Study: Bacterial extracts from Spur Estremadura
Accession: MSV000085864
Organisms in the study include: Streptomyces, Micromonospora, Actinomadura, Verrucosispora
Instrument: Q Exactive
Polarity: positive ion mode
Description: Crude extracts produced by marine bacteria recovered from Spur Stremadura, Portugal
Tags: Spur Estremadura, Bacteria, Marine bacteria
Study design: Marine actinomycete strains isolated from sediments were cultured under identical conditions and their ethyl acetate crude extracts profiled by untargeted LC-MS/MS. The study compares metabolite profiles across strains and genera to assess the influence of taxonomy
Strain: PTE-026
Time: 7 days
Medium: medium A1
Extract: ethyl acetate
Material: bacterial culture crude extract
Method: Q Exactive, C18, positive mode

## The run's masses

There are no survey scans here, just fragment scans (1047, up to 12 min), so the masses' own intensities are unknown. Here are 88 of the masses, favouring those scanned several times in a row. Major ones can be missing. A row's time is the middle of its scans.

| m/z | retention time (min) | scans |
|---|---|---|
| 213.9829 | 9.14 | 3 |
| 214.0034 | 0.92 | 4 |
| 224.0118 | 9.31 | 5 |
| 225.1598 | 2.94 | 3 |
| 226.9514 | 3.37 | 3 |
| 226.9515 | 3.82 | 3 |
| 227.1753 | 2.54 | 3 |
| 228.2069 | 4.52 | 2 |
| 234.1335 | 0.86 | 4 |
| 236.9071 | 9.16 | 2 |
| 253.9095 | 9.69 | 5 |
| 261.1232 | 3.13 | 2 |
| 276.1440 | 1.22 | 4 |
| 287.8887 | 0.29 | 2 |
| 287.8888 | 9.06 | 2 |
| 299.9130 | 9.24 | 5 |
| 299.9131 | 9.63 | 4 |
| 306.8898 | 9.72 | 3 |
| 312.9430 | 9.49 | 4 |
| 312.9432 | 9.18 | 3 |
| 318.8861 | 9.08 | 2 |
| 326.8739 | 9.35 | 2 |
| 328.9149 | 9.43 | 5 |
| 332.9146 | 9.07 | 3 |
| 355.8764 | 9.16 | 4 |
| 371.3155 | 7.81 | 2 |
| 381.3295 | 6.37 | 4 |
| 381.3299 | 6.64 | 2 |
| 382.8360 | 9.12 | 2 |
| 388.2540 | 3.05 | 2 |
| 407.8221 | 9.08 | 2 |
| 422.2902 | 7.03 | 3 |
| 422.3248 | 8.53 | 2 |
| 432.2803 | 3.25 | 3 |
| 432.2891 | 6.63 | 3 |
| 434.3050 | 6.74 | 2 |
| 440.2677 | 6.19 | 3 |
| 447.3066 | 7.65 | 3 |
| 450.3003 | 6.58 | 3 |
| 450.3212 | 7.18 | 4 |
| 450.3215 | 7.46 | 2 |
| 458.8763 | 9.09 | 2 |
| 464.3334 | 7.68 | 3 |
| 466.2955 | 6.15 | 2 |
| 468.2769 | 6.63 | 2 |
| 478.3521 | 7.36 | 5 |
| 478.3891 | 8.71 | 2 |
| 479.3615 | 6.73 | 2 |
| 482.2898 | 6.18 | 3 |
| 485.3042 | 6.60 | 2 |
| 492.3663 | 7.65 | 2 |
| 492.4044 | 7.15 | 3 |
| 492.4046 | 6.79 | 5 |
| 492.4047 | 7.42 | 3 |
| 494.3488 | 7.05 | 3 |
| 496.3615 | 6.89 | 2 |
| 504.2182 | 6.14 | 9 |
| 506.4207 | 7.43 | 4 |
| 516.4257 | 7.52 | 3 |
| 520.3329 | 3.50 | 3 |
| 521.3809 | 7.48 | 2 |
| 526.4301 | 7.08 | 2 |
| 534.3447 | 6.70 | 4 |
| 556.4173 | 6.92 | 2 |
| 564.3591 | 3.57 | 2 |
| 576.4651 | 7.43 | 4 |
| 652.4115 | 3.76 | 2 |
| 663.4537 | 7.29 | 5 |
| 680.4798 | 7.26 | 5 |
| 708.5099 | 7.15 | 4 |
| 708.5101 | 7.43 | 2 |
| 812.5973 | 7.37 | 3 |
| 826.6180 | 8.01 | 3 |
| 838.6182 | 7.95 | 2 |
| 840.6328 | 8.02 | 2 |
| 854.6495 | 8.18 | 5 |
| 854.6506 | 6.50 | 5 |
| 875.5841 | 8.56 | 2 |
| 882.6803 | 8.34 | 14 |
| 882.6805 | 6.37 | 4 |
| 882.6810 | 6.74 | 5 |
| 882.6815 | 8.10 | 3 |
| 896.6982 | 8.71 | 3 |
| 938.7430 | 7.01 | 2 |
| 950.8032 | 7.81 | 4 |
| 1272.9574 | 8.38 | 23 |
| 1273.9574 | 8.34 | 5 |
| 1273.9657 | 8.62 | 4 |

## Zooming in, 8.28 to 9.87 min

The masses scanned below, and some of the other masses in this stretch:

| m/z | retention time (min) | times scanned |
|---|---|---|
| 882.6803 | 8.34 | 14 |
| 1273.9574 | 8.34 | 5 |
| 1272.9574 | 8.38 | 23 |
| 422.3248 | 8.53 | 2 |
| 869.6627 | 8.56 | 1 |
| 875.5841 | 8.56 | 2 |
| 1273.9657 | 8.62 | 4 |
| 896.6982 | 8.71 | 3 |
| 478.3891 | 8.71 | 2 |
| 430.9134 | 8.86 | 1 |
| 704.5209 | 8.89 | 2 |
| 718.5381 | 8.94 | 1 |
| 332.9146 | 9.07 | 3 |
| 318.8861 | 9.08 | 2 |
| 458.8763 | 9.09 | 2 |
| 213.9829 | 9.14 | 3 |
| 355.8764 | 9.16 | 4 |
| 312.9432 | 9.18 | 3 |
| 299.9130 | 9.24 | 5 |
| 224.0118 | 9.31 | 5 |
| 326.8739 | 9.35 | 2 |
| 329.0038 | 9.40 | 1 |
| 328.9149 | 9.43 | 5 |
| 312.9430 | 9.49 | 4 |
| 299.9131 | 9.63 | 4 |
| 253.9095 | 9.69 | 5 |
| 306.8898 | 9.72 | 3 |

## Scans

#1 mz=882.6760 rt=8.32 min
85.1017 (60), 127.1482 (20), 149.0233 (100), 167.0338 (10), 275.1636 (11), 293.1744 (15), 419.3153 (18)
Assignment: Best ion formula, uncertain: C54H92NO8+. This ion alone may not settle the call.
Annotated peaks: m/z 419.3153 C26H43O4+; m/z 293.1744 C17H25O4+; m/z 275.1636 C17H23O3+; m/z 167.0338 C8H7O4+; m/z 149.0233 C8H5O3+; m/z 127.1482 C9H19+; m/z 85.1017 C6H13+

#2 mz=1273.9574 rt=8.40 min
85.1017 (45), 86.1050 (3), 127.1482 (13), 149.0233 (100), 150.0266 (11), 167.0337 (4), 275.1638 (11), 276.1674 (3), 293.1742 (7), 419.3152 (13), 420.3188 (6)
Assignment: Low-mass fragments fit 127.1482 C9H19+, 85.1017 C6H13+.

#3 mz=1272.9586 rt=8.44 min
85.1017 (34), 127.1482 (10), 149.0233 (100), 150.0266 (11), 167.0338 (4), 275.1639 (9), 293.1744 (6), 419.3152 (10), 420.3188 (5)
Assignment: Low-mass fragments fit 127.1482 C9H19+, 85.1017 C6H13+.

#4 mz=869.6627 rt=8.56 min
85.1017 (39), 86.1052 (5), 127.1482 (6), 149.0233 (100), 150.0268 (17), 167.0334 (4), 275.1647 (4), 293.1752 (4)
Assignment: Low-mass fragments fit 127.1482 C9H19+, 85.1017 C6H13+.

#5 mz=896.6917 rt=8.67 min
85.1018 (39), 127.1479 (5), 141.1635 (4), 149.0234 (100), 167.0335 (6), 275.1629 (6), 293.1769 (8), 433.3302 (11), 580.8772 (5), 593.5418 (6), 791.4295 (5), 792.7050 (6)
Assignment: Low-mass fragments fit 127.1479 C9H19+, 85.1018 C6H13+.

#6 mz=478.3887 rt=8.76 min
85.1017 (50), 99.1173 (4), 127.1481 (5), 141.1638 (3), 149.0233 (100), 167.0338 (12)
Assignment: Likely formula C29H48O4 ([M+NH4]+, ion C29H52NO4+). Likely class: Benzene and substituted derivatives.
Annotated peaks: m/z 167.0338 C8H7O4+; m/z 149.0233 C8H5O3+; m/z 127.1481 C9H19+; m/z 85.1017 C6H13+

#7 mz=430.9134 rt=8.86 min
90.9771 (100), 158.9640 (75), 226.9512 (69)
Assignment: Reads as salt cluster ion.

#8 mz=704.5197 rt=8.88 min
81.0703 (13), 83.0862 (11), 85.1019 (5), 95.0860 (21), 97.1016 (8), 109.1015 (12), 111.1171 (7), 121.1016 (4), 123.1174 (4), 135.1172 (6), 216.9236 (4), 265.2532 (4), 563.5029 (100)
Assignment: Fragments are those of a phosphatidylethanolamine. Mass fits PE 33:1, C38H74NO8P, as [M+H]+.
Annotated peaks: m/z 563.5029 C36H67O4+; m/z 135.1172 C10H15+; m/z 123.1174 C9H15+; m/z 121.1016 C9H13+; m/z 111.1171 C8H15+; m/z 109.1015 C8H13+; m/z 97.1016 C7H13+; m/z 95.0860 C7H11+; m/z 85.1019 C6H13+; m/z 83.0862 C6H11+; m/z 81.0703 C6H9+

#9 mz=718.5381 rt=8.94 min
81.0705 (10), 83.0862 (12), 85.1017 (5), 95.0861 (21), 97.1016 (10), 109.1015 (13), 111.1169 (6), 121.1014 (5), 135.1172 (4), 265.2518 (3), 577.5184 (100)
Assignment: Fragments are those of a phosphatidylethanolamine. Mass fits PE 34:1, C39H76NO8P, as [M+H]+.
Annotated peaks: m/z 577.5184 C37H69O4+; m/z 121.1014 C9H13+; m/z 111.1169 C8H15+; m/z 109.1015 C8H13+; m/z 97.1016 C7H13+; m/z 95.0861 C7H11+; m/z 85.1017 C6H13+; m/z 83.0862 C6H11+; m/z 81.0705 C6H9+

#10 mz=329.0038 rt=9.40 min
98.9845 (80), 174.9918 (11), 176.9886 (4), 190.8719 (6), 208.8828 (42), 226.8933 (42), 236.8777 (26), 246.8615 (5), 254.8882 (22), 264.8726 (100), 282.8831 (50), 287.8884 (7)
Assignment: Reads as inorganic or metal-containing ion.

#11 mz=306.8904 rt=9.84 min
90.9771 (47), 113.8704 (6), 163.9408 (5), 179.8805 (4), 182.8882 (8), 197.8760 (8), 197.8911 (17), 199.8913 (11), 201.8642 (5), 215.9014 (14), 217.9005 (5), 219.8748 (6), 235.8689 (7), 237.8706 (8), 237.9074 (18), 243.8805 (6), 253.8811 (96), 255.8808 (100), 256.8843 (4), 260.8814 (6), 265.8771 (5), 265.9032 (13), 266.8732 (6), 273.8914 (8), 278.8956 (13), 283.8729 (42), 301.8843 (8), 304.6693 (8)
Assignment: Reads as inorganic or metal-containing ion.

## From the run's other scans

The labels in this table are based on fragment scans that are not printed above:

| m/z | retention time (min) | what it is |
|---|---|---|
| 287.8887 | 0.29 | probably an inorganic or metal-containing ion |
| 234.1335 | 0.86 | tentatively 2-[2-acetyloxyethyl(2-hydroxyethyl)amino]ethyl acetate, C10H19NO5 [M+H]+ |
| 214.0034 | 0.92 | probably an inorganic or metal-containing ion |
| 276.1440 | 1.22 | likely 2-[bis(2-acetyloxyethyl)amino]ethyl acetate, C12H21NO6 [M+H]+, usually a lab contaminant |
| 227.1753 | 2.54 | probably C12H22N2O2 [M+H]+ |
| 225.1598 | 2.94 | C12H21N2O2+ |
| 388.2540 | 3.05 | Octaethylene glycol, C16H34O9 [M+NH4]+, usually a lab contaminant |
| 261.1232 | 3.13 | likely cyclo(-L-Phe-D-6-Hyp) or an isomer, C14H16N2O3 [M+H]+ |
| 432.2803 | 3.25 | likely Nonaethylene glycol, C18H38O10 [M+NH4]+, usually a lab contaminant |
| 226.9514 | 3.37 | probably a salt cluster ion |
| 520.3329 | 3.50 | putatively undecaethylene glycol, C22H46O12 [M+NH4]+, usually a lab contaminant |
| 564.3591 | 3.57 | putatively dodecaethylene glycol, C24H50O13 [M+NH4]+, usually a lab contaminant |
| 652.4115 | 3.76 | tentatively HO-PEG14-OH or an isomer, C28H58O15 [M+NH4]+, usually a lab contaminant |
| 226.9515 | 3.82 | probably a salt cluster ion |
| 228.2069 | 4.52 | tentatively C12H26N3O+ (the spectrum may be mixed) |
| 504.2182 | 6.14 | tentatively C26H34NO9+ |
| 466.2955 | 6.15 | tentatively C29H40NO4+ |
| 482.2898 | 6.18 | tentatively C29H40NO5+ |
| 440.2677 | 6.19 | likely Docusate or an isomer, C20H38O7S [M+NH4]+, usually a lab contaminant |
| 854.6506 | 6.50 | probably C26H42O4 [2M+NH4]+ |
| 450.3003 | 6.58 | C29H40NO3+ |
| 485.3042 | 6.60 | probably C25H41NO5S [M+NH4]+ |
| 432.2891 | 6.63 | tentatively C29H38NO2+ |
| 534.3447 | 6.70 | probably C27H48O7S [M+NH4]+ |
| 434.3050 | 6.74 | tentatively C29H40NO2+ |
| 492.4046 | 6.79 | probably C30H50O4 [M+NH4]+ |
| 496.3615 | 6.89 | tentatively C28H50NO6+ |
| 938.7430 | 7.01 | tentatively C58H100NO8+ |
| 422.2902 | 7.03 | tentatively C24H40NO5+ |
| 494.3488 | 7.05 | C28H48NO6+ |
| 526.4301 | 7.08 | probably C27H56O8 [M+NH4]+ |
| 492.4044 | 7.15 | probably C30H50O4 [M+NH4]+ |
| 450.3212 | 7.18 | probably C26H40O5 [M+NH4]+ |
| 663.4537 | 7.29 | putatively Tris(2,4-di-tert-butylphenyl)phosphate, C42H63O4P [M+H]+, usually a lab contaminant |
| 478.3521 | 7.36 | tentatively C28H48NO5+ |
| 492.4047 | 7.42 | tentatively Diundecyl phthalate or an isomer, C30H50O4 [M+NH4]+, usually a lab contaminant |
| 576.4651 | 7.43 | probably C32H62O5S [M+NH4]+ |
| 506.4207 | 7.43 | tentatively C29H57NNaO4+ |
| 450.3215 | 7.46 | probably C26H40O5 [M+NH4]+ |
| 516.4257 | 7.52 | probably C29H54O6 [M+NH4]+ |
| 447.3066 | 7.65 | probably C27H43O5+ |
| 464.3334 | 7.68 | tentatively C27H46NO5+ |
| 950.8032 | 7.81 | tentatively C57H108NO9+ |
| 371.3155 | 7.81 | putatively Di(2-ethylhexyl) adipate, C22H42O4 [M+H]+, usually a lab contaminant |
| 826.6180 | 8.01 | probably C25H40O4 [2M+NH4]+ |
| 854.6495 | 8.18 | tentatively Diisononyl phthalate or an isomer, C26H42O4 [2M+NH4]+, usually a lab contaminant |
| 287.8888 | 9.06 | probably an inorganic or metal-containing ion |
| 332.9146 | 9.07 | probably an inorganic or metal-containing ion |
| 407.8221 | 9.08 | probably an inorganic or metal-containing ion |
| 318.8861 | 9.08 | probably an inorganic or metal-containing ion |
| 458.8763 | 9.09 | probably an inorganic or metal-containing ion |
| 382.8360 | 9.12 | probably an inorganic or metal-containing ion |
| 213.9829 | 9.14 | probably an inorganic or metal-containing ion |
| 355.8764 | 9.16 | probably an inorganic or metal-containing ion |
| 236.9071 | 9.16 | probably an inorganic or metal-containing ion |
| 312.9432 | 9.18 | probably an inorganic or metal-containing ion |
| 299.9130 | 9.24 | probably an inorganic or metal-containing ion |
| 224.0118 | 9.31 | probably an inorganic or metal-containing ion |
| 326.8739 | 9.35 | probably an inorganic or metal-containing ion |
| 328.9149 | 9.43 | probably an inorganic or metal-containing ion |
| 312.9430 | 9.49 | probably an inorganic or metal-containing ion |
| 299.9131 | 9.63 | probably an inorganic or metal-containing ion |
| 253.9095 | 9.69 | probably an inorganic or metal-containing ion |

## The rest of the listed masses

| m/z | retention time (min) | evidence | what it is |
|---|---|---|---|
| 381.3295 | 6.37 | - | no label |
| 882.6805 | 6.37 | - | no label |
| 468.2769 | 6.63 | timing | probably [M+H]+ of the molecule that gives 485.3042 (C25H41NO5S) |
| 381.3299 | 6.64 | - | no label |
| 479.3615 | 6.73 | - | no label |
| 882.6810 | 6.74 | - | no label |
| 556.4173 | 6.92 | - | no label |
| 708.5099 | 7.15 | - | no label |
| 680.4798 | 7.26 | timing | probably [M+NH4]+ of the molecule that gives 663.4537 (putatively Tris(2,4-di-tert-butylphenyl)phosphate), usually a lab contaminant |
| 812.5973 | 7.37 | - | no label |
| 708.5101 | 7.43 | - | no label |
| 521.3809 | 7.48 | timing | probably [M+Na]+ of the molecule that gives 516.4257 (C29H54O6) |
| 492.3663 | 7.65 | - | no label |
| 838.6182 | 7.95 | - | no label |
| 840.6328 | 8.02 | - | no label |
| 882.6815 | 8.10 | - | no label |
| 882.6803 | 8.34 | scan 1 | tentatively C54H92NO8+ |
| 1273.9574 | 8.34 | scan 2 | no label |
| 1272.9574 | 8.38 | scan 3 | no label |
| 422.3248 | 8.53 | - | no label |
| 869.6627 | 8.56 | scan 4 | no label |
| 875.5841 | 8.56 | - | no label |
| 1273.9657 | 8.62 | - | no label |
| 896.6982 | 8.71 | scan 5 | no label |
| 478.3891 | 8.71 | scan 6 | probably C29H48O4 [M+NH4]+ |
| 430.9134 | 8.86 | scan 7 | probably a salt cluster ion |
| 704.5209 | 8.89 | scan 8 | PE 33:1, C38H74NO8P [M+H]+ |
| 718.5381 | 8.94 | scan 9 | PE 34:1, C39H76NO8P [M+H]+ |
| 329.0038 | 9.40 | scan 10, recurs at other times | probably an inorganic or metal-containing ion (perhaps background, or a peak's tail) |
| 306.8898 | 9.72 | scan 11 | probably an inorganic or metal-containing ion |

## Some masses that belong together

- At 6.60 min, 2 masses probably come from one molecule, C25H41NO5S: 485.3042 [M+NH4]+ and 468.2769 [M+H]+.
- At 7.29 min, 2 masses probably come from one molecule, putatively Tris(2,4-di-tert-butylphenyl)phosphate (C42H63O4P), usually a lab contaminant: 663.4537 [M+H]+ and 680.4798 [M+NH4]+.
- At 7.52 min, 2 masses probably come from one molecule, C29H54O6: 516.4257 [M+NH4]+ and 521.3809 [M+Na]+.